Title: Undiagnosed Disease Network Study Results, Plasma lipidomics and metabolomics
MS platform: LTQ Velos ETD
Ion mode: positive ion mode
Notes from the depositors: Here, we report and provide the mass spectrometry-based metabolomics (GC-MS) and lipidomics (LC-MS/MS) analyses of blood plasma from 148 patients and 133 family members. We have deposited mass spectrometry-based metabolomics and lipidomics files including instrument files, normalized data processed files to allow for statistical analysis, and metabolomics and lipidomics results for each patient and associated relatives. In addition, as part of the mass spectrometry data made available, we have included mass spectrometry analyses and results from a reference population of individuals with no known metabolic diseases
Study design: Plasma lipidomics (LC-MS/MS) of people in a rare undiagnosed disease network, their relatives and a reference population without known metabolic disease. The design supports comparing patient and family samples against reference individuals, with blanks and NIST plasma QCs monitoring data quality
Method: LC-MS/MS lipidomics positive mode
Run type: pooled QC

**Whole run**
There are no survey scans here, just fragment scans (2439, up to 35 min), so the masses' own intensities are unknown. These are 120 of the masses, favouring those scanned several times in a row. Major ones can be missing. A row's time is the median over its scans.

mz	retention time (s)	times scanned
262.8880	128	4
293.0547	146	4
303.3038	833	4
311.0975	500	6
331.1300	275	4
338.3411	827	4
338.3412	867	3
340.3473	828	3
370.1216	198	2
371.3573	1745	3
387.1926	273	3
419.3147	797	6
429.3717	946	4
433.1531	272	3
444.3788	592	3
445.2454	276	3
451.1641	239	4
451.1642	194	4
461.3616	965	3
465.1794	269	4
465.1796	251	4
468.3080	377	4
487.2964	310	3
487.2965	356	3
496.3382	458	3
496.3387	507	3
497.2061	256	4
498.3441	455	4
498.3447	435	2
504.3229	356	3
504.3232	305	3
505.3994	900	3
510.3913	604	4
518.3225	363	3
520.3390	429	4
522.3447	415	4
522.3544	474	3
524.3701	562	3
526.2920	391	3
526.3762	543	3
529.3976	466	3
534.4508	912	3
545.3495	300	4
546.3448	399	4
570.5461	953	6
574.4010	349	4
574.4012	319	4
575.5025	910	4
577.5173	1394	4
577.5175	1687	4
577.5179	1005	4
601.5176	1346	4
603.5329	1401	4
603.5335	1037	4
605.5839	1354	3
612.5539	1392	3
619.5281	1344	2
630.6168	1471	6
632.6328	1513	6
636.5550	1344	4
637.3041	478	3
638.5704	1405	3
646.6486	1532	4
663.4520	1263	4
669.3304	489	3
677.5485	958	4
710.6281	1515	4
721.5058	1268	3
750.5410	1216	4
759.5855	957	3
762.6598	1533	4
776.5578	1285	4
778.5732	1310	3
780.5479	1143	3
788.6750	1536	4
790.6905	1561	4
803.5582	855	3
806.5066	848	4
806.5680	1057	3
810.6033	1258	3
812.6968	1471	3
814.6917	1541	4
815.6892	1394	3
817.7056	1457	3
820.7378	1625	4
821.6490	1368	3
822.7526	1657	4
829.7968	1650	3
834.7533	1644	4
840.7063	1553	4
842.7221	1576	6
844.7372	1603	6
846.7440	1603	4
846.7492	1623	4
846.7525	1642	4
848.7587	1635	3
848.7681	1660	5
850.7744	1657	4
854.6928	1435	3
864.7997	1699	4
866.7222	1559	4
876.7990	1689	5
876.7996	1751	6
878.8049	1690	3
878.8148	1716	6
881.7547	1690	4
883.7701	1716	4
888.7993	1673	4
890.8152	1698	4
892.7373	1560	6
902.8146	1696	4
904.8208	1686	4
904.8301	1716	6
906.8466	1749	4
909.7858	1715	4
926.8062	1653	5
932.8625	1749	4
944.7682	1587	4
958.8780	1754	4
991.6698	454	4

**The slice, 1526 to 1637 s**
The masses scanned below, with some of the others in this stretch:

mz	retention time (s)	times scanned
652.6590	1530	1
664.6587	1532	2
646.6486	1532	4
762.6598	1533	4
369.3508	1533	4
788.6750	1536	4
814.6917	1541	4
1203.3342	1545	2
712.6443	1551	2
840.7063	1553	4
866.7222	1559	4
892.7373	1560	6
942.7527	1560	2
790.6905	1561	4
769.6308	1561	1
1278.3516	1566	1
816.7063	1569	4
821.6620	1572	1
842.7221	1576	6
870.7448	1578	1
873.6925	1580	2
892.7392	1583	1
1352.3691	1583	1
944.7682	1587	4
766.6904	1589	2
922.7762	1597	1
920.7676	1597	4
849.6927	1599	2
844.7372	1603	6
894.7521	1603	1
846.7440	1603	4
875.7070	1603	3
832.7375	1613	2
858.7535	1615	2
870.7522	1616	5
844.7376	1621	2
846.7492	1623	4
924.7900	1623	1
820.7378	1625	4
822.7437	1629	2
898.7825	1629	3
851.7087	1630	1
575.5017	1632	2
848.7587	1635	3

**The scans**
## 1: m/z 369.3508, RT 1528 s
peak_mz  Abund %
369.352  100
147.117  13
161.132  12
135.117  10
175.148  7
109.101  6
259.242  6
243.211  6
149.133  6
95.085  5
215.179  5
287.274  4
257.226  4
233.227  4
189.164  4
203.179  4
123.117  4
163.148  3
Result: Assigned product ions: 259.242 C19H31+, 175.148 C13H19+, 161.132 C12H17+, 147.117 C11H15+, 135.117 C10H15+, 109.101 C8H13+. Ion formula C27H45+; adduct and structure open. Confidence 1.00. Class: Steroids and steroid derivatives.

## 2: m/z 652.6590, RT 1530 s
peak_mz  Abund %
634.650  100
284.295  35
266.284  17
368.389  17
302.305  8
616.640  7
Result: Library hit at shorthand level: Cer 42:0;O2 | C42H85NO3 | [M+H]+. Compound class: ceramide.

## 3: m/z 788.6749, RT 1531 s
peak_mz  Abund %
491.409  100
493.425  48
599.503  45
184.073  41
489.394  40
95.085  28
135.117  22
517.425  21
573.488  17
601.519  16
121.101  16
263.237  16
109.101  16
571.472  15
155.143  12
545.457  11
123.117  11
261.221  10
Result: Peaks explained: 599.503 C39H67O4+, 493.425 C31H57O4+, 491.409 C31H55O4+, 489.394 C31H53O4+. [M+NH4]+ of TG 46:4, C49H86O6 (rule-based lipid annotation).

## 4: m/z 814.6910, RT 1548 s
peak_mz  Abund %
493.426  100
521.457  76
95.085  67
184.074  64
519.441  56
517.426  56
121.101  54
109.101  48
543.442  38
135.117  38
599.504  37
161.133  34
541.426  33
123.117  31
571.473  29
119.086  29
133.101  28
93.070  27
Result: Fragment formulas: 521.457 C33H61O4+, 519.441 C33H59O4+, 493.426 C31H57O4+, 95.085 C7H11+. triacylglycerol; TG 48:5; C51H88O6; [M+NH4]+.

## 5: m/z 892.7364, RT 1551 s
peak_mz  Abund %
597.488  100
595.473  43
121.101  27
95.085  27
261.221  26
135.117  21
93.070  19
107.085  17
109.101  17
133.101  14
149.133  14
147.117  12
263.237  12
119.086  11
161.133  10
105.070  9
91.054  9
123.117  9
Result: Peaks explained: 597.488 C39H65O4+, 595.473 C39H63O4+. triacylglycerol; TG 54:8; C57H94O6; [M+NH4]+.

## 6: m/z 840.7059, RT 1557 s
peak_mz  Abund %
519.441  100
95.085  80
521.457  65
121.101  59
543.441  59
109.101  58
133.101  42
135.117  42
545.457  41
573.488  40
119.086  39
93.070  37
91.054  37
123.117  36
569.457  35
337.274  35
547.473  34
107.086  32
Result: Fragment formulas: 519.441 C33H59O4+, 95.085 C7H11+. [M+NH4]+ of TG 50:6, C53H90O6 (rule-based lipid annotation).

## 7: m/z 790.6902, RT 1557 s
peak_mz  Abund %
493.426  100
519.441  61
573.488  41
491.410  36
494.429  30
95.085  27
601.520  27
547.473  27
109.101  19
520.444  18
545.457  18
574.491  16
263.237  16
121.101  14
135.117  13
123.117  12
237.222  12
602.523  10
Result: Fragments: 519.441 C33H59O4+, 493.426 C31H57O4+. Level 3: TG 46:3 | C49H88O6 | [M+NH4]+. Sum composition; the individual chains are not resolved.

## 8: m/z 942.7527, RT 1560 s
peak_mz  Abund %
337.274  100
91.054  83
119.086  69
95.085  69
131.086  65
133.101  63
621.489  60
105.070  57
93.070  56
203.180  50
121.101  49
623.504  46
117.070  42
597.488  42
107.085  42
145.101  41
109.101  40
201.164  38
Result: Assigned ions: 337.274 C21H37O3+, 119.086 C9H11+, 91.054 C7H7+. Level 3: TG 58:11 | C61H96O6 | [M+NH4]+.

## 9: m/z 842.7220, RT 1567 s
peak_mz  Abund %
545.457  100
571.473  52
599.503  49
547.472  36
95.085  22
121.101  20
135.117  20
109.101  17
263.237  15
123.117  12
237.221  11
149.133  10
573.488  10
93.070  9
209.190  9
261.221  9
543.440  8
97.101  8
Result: Fragments: 599.503 C39H67O4+, 571.473 C37H63O4+, 547.472 C35H63O4+, 545.457 C35H61O4+, 121.101 C9H13+, 95.085 C7H11+. triacylglycerol; TG 50:5; C53H92O6; [M+NH4]+.

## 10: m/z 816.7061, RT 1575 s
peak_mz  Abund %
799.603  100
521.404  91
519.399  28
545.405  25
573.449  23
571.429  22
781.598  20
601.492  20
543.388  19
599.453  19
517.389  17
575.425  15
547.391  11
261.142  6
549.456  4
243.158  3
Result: Tentative composition C51H94NO6+. This scan alone may not settle the call. Some main peaks are unassigned, so the spectrum may be mixed.

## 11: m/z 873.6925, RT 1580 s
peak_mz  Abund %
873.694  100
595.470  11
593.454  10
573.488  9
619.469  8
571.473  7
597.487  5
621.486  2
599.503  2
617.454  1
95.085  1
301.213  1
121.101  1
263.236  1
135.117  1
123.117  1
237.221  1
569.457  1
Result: Fragments: 619.469 C39H64NaO4+, 593.454 C37H62NaO4+, 573.488 C37H65O4+, 571.473 C37H63O4+. Likely formula C55H94O6 ([M+Na]+, ion C55H94NaO6+). Confidence 0.90. Class: Glycerolipids.

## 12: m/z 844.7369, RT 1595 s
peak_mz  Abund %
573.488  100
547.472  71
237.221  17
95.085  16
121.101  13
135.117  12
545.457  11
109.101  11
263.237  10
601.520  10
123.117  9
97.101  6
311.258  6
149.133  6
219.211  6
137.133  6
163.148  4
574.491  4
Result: Fragments: 573.488 C37H65O4+, 547.472 C35H63O4+, 237.221 C16H29O+, 95.085 C7H11+. [M+NH4]+ of TG 50:4, C53H94O6 (rule-based lipid annotation).

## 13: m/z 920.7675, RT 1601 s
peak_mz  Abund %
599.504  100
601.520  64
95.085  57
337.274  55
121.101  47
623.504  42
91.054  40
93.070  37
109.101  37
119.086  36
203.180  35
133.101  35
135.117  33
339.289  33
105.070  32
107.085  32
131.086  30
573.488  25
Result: Fragment formulas: 601.520 C39H69O4+, 599.504 C39H67O4+. [M+NH4]+ of TG 56:8, C59H98O6 (rule-based lipid annotation).

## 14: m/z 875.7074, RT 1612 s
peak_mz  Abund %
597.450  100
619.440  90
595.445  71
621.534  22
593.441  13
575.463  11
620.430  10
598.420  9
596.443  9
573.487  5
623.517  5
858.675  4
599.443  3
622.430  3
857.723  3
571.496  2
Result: Ion formula C55H96NaO6+; adduct and structure open. This scan alone may not settle the call.

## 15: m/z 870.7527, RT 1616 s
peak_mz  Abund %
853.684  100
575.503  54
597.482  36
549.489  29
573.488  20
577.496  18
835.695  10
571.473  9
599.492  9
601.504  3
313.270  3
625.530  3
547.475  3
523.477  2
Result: Assigned ions: 575.503 C37H67O4+, 573.488 C37H65O4+, 571.473 C37H63O4+, 549.489 C35H65O4+. Ion formula C55H100NO6+; adduct and structure open.

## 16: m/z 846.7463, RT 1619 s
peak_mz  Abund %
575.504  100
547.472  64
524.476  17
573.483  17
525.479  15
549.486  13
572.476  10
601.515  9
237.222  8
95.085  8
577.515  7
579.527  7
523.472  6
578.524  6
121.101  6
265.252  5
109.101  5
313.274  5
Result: Tentative composition C53H98NO6+.

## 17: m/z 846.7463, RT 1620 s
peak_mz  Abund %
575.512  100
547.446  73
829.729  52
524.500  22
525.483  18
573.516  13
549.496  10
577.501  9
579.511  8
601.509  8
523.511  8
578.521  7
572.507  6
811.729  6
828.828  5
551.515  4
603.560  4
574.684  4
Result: Tentative composition C53H98NO6+. What was isolated is the M+2 isotope of that ion.

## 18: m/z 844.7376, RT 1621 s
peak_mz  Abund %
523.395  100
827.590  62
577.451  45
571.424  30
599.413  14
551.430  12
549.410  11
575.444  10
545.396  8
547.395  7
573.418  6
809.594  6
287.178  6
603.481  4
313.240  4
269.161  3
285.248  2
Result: Fragment formulas: 551.430 C33H59O6+, 287.178 C22H23+. Tentative composition C53H98NO6+.

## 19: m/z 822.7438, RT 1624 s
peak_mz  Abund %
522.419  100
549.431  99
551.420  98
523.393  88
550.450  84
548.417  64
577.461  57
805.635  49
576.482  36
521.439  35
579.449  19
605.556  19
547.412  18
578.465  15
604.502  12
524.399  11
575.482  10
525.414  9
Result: Tentative composition C51H98NO6+. What was isolated is the M+2 isotope of that ion.

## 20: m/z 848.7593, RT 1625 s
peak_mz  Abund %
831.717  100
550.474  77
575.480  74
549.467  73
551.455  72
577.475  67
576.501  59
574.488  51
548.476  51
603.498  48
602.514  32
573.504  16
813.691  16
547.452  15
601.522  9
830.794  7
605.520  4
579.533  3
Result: Tentative composition C53H100NO6+. What was isolated is the M+2 isotope of that ion.

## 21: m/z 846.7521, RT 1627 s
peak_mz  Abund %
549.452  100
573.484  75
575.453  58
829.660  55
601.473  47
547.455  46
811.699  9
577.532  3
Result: Tentative composition C53H100NO6+.

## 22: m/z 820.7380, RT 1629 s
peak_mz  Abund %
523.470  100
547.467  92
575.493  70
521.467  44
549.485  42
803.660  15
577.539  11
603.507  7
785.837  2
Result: Ion formula C51H98NO6+; adduct and structure open.

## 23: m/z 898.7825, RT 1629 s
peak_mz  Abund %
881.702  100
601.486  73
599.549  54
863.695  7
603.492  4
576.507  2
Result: Tentative composition C57H104NO6+. This scan alone may not settle the call.

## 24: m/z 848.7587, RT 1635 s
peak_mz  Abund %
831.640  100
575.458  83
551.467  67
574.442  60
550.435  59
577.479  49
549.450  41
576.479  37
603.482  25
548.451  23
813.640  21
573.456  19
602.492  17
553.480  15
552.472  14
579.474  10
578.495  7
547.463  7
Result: Tentative composition C53H100NO6+. What was isolated is the M+2 isotope of that ion.

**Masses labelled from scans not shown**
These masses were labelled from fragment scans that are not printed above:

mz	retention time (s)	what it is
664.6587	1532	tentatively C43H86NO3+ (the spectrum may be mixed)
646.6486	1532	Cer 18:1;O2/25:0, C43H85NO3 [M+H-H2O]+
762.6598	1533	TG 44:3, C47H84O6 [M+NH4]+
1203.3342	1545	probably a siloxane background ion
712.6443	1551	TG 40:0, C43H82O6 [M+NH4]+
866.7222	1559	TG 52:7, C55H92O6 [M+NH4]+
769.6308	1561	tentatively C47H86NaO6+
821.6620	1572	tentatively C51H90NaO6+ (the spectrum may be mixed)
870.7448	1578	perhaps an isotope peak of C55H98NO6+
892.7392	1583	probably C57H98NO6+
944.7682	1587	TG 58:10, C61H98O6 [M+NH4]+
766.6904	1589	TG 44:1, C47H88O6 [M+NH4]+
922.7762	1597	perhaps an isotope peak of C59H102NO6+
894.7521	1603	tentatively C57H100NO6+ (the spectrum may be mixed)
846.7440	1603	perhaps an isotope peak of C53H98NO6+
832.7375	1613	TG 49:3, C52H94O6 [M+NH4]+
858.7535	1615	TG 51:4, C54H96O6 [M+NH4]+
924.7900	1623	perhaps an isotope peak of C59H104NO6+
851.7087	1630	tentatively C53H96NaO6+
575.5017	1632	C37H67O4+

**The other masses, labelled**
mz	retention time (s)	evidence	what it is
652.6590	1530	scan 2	putatively Cer 42:0;O2, C42H85NO3 [M+H]+
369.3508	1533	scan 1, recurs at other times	C27H45+ (perhaps background, or a peak's tail)
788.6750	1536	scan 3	TG 46:4, C49H86O6 [M+NH4]+
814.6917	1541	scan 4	TG 48:5, C51H88O6 [M+NH4]+
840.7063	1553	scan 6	TG 50:6, C53H90O6 [M+NH4]+
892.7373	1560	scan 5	TG 54:8, C57H94O6 [M+NH4]+
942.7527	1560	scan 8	TG 58:11, C61H96O6 [M+NH4]+
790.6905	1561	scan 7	TG 46:3, C49H88O6 [M+NH4]+
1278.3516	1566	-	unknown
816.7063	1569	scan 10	tentatively C51H94NO6+ (the spectrum may be mixed)
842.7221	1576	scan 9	TG 50:5, C53H92O6 [M+NH4]+
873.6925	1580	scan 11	probably C55H94O6 [M+Na]+
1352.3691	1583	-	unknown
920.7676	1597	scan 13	TG 56:8, C59H98O6 [M+NH4]+
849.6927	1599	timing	probably [M+Na]+ of the molecule that gives 844.7372 (TG 50:4)
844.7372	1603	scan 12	TG 50:4, C53H94O6 [M+NH4]+
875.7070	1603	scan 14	probably C55H96NaO6+
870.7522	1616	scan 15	probably C55H100NO6+
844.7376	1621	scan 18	tentatively C53H98NO6+
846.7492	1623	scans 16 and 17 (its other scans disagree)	perhaps an isotope peak of C53H98NO6+
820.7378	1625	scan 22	probably C51H98NO6+
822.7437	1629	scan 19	perhaps an isotope peak of C51H98NO6+
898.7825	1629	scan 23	tentatively C57H104NO6+
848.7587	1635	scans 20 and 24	perhaps an isotope peak of C53H100NO6+

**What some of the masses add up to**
- At 1603 s, 2 masses probably come from one molecule, TG 50:4 (C53H94O6): 844.7372 [M+NH4]+ and 849.6927 [M+Na]+.